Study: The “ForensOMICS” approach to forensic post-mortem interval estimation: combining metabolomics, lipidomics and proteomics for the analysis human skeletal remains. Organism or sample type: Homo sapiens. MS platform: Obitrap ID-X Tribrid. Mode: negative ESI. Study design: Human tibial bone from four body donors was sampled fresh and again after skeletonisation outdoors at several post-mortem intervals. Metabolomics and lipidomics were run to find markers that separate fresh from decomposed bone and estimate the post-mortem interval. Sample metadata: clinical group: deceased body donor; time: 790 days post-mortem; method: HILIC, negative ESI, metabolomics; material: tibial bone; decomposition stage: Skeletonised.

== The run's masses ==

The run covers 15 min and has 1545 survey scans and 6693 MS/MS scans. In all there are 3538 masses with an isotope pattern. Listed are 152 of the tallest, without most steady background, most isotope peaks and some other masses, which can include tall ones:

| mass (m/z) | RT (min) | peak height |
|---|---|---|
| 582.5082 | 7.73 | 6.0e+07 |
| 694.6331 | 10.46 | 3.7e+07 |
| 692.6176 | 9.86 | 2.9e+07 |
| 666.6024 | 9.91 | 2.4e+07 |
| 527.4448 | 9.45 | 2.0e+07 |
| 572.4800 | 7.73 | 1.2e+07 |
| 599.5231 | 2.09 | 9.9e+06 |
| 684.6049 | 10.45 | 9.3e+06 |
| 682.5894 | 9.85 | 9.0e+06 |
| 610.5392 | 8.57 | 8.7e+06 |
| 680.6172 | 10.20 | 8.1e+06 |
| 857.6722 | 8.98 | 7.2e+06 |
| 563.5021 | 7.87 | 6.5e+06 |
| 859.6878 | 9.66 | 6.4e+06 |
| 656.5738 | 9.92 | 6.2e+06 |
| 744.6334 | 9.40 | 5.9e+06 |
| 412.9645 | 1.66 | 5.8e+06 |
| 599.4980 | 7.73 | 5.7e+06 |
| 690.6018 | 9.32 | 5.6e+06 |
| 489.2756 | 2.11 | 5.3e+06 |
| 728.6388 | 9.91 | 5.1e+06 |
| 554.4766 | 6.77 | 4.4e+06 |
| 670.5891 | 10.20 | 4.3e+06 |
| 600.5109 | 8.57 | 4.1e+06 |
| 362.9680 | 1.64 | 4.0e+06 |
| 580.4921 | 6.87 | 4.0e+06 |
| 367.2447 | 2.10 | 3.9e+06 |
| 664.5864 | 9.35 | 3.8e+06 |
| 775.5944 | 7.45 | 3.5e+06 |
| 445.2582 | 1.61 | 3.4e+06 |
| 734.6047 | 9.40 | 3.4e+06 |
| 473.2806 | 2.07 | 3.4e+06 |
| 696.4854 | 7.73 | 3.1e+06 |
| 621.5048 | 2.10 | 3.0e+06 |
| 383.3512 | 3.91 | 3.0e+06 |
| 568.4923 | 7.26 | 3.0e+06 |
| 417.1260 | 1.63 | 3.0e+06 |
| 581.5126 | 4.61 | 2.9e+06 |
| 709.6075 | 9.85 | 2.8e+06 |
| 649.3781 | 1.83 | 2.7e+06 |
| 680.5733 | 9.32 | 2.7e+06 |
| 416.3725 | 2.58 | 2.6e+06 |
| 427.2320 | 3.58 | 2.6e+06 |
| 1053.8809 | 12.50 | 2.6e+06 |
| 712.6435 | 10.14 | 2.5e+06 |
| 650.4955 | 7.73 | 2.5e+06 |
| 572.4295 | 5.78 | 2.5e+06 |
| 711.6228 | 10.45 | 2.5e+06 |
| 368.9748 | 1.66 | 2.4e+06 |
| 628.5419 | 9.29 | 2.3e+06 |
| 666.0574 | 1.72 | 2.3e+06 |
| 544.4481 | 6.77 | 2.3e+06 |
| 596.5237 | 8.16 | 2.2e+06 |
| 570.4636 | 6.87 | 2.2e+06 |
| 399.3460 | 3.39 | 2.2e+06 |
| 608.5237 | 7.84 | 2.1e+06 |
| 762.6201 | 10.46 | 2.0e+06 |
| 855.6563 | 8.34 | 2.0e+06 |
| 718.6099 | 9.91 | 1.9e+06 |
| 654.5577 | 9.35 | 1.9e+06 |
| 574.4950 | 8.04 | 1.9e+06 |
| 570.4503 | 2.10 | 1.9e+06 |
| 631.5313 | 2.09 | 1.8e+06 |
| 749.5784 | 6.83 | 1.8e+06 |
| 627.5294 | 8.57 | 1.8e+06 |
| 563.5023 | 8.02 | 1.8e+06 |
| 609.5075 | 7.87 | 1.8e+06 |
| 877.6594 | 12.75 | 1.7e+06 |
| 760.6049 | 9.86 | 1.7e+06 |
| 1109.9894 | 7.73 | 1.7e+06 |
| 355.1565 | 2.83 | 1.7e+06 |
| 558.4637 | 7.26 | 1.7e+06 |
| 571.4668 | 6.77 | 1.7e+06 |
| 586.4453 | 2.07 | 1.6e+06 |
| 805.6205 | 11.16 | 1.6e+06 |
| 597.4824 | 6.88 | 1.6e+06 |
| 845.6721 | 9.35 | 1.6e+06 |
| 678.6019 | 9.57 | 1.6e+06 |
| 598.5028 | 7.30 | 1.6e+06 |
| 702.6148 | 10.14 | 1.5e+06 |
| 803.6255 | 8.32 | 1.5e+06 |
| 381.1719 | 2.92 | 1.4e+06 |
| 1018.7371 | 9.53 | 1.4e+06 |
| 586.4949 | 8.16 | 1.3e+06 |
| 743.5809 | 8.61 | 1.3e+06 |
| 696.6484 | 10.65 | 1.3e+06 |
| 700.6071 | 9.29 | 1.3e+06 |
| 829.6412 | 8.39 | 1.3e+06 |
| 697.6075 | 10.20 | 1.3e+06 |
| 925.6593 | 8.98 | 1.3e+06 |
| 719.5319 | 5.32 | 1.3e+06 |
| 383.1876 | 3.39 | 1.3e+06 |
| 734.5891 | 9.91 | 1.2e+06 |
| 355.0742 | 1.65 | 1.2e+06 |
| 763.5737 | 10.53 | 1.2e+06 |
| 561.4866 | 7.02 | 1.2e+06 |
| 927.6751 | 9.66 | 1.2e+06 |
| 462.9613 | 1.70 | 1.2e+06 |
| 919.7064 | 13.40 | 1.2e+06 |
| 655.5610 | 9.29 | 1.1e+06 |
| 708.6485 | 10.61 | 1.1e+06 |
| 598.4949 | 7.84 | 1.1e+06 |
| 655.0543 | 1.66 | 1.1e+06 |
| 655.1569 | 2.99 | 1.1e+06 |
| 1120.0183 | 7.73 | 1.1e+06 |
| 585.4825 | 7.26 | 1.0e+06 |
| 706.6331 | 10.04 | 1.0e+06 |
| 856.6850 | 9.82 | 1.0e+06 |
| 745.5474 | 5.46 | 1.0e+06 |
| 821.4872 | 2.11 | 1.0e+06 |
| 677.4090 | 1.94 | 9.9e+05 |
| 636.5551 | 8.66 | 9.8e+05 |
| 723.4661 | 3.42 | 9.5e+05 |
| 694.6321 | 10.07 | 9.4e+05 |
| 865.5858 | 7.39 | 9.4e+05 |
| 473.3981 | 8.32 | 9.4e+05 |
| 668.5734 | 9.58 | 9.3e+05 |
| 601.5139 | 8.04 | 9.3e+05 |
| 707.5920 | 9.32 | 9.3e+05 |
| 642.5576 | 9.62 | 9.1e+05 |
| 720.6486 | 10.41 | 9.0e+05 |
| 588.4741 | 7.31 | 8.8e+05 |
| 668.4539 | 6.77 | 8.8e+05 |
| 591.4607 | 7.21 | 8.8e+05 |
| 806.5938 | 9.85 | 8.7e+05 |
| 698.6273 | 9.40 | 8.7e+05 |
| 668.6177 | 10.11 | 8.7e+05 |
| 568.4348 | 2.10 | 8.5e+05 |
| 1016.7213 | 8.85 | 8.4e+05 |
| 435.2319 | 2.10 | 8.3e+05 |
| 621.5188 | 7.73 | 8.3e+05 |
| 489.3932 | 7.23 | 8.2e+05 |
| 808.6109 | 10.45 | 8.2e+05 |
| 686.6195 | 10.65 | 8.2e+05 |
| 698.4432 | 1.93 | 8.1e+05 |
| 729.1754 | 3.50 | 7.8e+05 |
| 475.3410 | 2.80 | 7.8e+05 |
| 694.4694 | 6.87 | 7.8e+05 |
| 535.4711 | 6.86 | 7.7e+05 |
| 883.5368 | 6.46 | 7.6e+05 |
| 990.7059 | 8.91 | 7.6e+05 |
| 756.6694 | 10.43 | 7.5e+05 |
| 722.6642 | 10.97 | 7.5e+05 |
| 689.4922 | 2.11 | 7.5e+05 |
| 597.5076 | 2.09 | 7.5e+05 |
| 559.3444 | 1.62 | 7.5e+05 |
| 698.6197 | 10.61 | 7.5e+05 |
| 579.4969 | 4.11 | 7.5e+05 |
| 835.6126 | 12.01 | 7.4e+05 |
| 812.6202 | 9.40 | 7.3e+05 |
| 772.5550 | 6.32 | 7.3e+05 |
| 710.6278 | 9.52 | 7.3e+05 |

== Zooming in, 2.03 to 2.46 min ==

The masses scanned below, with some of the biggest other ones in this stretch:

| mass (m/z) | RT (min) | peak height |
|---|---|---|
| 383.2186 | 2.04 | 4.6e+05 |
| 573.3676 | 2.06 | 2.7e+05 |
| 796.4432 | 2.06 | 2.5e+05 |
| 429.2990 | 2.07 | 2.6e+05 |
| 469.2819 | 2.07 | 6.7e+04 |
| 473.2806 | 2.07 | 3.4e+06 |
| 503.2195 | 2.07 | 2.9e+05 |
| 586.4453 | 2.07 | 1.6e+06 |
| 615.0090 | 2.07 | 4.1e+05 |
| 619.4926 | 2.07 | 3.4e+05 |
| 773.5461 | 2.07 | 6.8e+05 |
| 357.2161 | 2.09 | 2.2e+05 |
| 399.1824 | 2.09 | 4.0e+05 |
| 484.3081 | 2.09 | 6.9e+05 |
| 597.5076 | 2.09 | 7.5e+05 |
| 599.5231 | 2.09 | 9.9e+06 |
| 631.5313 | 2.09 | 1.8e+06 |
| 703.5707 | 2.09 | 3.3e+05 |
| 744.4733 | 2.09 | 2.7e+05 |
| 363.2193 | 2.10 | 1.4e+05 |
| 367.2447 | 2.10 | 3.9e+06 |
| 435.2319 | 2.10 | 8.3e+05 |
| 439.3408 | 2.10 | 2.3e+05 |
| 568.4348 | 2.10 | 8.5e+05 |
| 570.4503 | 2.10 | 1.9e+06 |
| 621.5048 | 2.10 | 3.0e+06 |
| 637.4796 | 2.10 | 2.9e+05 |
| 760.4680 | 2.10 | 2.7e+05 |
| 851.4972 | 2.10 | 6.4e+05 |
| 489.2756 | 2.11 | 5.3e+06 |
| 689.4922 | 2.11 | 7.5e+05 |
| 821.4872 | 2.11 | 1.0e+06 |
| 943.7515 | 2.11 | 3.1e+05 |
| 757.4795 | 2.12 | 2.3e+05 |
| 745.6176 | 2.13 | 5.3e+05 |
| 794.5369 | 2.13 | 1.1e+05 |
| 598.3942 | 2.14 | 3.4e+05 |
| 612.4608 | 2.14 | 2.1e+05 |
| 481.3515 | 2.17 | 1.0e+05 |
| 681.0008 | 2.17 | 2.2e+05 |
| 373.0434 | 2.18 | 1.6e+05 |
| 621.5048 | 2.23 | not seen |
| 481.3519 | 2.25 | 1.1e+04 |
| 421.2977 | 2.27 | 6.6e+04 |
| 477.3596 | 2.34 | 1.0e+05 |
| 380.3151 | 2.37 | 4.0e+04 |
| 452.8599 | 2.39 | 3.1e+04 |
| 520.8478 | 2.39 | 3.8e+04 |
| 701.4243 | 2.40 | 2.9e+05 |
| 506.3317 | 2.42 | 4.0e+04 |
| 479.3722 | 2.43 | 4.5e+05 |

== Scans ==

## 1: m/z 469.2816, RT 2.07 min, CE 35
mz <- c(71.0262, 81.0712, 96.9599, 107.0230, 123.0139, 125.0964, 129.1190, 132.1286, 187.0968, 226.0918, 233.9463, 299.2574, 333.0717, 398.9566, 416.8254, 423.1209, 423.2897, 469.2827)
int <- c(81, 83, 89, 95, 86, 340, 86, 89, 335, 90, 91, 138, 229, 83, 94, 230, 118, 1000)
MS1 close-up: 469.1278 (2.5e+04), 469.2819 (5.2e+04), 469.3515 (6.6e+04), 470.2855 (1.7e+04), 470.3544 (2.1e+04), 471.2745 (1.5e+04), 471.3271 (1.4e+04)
No confident match or formula. The spectrum may be mixed.

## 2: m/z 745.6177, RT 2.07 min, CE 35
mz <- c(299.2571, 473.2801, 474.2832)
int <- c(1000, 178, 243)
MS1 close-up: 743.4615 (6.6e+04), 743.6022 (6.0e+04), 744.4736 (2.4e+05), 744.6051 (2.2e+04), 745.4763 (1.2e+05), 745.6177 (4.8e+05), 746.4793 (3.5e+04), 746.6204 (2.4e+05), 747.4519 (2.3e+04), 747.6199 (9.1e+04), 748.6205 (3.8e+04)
Ranked ion formulas (unconfirmed): C43H85O9- 0.45.

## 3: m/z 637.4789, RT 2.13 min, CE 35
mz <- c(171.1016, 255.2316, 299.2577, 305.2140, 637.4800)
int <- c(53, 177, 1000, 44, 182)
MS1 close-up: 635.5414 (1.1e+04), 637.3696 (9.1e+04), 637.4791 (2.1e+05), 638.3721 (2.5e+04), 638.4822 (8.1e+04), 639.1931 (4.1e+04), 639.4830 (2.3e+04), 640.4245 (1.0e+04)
Ranked ion formulas (unconfirmed): C36H65N2O7- 0.40.

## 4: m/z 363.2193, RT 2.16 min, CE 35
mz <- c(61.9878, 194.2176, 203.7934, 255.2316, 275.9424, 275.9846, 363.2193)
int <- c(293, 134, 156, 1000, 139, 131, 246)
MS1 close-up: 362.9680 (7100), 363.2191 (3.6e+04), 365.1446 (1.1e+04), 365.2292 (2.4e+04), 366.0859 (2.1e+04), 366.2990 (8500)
Best ion formula, uncertain: C18H35O5S-. Estimated probability 0.55.
Annotated peaks:
  255.2316 = C16H31O2-
  363.2193 = C18H35O5S- precursor

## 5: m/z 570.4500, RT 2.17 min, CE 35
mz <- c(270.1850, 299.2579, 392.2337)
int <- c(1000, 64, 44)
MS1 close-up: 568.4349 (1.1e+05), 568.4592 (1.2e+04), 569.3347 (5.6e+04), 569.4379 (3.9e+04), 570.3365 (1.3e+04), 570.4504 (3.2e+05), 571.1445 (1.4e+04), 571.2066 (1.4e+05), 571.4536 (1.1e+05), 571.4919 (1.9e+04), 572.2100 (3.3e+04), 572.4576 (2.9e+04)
Ranked ion formulas (unconfirmed): C36H60NO4- 0.64. If right, neutral C36H61NO4, [M-H]-. If C36H60NO4-: peaks explained: 299.2579 C18H35O3-, 270.1850 C18H24NO-.

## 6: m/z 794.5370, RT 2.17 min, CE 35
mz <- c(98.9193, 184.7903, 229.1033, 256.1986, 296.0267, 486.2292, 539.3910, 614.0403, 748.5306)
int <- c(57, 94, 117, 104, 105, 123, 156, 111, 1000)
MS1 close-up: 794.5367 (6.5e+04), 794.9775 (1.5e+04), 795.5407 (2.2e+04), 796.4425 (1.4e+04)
Composition C40H72N7O9-; not identified further. Estimated probability 0.97. Likely class: Carboxylic acids and derivatives. A better scan would help confirm this.
Annotated peaks:
  296.0267 = C9H6N5O7-
  486.2292 = C19H32N7O8-
  748.5306 = C39H70N7O7-

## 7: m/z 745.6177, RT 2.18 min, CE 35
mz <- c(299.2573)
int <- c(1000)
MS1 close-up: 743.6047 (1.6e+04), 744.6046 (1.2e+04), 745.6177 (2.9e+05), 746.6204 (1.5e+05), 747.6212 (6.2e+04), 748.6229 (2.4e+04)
Ranked ion formulas (unconfirmed): C43H85O9- 0.69.

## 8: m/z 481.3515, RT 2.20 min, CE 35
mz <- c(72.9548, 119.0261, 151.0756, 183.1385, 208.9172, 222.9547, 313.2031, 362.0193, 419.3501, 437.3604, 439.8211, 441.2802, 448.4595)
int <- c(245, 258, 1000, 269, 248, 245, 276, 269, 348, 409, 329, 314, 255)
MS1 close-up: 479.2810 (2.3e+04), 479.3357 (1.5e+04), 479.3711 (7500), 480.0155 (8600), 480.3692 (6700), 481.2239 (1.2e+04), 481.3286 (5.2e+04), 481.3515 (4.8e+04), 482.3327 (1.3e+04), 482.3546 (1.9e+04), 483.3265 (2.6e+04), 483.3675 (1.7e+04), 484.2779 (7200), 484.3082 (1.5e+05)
Composition C28H49O6-; not identified further. A better scan would help confirm this. Estimated probability 0.93. The spectrum may be mixed.
Annotated peaks:
  151.0756 = C9H11O2-
  183.1385 = C11H19O2-
  313.2031 = C17H29O5-
  419.3501 = C27H47O3-
  437.3604 = C27H49O4-

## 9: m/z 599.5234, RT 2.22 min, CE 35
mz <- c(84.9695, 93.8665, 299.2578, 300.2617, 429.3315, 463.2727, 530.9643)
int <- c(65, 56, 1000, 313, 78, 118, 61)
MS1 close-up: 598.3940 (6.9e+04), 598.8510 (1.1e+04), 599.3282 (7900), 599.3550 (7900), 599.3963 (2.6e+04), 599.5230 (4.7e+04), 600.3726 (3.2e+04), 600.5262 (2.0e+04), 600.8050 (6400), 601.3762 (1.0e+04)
Composition C36H71O6-; not identified further. A better scan would help confirm this. Estimated probability 0.97.
Annotated peaks:
  299.2578 = C18H35O3-

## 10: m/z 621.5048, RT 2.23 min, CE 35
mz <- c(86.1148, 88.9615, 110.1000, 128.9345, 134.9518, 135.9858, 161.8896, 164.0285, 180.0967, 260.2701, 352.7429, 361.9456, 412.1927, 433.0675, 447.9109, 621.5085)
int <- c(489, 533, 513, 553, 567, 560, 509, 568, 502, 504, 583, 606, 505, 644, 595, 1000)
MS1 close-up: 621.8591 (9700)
Composition C36H70NaO6-; not identified further. This ion alone may not settle the call. Much of the strong signal is not assigned to this ion.

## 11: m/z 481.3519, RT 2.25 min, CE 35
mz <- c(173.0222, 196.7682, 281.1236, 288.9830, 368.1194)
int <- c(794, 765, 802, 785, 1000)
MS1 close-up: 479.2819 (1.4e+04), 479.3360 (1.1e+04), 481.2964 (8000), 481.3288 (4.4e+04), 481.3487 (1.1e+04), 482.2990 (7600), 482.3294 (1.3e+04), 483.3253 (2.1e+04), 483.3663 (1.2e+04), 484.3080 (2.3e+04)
Composition C28H49O6-; not identified further. A better scan would help confirm this. Much of the strong signal is not assigned to this ion. The spectrum may be mixed.

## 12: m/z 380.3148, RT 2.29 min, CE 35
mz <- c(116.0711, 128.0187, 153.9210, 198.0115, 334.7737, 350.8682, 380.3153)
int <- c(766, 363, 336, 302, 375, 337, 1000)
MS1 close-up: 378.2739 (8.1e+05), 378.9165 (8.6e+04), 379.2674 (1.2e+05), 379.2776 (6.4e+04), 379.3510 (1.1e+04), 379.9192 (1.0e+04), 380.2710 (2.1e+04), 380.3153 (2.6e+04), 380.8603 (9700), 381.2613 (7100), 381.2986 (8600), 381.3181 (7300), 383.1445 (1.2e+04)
Composition C23H42NO3-; not identified further. A better scan would help confirm this. The spectrum may be mixed.

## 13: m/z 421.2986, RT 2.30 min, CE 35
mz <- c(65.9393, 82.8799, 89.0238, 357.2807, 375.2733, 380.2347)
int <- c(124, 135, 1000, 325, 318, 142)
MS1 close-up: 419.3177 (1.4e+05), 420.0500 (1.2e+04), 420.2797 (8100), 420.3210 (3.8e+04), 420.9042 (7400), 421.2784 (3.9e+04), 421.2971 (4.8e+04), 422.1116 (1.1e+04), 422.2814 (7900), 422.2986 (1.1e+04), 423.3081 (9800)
Losses from the precursor: CH2O2 + H2O to 357.2807.

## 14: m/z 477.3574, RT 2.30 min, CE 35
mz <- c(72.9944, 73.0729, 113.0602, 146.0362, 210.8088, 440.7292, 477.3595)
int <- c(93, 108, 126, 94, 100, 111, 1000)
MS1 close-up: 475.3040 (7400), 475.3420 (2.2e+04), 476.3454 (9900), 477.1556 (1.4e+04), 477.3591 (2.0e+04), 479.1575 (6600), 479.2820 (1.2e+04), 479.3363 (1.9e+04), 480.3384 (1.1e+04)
Composition C29H49O5-; not identified further. This ion alone may not settle the call.

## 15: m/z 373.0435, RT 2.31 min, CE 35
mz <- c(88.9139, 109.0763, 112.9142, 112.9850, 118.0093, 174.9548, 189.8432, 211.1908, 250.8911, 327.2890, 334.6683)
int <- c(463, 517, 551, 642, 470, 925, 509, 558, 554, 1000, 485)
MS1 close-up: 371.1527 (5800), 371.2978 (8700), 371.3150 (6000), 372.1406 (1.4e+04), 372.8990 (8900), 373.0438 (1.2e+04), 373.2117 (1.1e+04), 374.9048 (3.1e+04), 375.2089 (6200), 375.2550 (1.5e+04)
Likely inorganic or metal-containing ion. Estimated probability 0.65. The spectrum may be mixed.

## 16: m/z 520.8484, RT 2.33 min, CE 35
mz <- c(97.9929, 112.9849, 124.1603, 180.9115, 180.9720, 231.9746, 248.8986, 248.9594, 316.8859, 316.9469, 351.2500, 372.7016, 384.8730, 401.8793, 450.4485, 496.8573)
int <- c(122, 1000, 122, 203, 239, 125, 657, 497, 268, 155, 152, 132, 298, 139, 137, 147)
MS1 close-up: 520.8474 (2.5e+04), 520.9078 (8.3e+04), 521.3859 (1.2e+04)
Likely inorganic or metal-containing ion. Estimated probability 0.80. The spectrum may be mixed.

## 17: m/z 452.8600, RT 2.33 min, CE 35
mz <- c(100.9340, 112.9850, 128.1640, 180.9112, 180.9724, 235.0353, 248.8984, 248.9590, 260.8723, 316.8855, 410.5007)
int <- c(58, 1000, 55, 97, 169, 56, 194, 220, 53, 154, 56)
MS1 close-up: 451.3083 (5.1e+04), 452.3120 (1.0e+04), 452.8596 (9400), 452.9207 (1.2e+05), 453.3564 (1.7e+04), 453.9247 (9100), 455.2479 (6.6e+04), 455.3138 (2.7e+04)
Likely inorganic or metal-containing ion. Estimated probability 0.80. The spectrum may be mixed.

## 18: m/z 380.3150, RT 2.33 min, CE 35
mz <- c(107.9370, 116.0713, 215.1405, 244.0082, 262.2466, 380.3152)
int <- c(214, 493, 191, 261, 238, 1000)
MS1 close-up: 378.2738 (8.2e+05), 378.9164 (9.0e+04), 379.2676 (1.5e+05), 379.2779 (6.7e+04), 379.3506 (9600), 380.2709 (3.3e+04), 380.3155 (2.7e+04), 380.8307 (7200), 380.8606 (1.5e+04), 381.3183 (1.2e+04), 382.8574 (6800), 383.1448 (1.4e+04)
Best ion formula, uncertain: C23H42NO3-. A better scan would help confirm this. The spectrum may be mixed.

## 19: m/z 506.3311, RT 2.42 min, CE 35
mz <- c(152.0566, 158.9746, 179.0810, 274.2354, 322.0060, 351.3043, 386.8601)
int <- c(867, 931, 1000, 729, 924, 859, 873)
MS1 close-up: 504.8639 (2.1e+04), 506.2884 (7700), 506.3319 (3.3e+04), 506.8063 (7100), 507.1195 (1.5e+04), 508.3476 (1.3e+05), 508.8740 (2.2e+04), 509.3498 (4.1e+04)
Best ion formula, uncertain: C25H48NO9-. Possibly formed in the source.

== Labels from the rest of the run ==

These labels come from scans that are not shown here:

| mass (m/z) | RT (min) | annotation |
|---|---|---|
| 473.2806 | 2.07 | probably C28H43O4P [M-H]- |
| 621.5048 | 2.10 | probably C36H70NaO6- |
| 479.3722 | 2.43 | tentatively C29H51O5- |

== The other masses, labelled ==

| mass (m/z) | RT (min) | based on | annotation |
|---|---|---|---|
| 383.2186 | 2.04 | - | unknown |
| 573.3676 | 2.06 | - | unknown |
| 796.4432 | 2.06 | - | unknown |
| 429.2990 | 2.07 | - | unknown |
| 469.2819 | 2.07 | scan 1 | unknown |
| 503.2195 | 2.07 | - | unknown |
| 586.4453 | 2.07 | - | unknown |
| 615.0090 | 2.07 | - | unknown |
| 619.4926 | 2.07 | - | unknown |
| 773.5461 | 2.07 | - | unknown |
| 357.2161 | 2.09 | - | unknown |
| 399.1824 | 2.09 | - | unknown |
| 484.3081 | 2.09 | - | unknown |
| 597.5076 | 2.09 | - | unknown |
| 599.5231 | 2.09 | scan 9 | probably C36H71O6- |
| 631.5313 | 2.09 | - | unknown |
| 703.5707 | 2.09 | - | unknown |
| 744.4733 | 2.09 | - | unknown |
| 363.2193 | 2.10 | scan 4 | tentatively C18H35O5S- |
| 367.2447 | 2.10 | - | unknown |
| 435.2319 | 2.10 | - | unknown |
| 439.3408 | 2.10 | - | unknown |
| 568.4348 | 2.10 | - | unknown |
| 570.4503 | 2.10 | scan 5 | unknown |
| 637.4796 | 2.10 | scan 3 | unknown |
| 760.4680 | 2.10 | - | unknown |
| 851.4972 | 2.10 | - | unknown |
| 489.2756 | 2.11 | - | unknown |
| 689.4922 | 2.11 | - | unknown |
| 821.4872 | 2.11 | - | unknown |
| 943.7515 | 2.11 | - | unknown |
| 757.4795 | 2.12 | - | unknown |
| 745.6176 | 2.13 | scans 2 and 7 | unknown |
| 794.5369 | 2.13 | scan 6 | probably C40H72N7O9- |
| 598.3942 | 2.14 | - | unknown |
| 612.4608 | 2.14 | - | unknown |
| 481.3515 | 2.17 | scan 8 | probably C28H49O6- (the spectrum may be mixed) |
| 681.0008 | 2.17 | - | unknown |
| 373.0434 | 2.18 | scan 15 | probably an inorganic or metal-containing ion |
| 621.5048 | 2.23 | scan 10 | probably C36H70NaO6- (the spectrum may be mixed) (not in the survey scan, so doubtful) |
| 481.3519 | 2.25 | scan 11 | probably C28H49O6- (the spectrum may be mixed) |
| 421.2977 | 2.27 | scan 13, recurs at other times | unknown (perhaps background, or a peak's tail) |
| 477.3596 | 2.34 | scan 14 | probably C29H49O5- |
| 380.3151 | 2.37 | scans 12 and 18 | probably C23H42NO3- (the spectrum may be mixed) |
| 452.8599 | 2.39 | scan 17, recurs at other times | probably an inorganic or metal-containing ion (perhaps background, or a peak's tail) |
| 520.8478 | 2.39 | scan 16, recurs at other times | probably an inorganic or metal-containing ion (perhaps background, or a peak's tail) |
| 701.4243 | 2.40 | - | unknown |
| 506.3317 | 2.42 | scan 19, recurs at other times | tentatively C25H48NO9- (perhaps background, or a peak's tail) |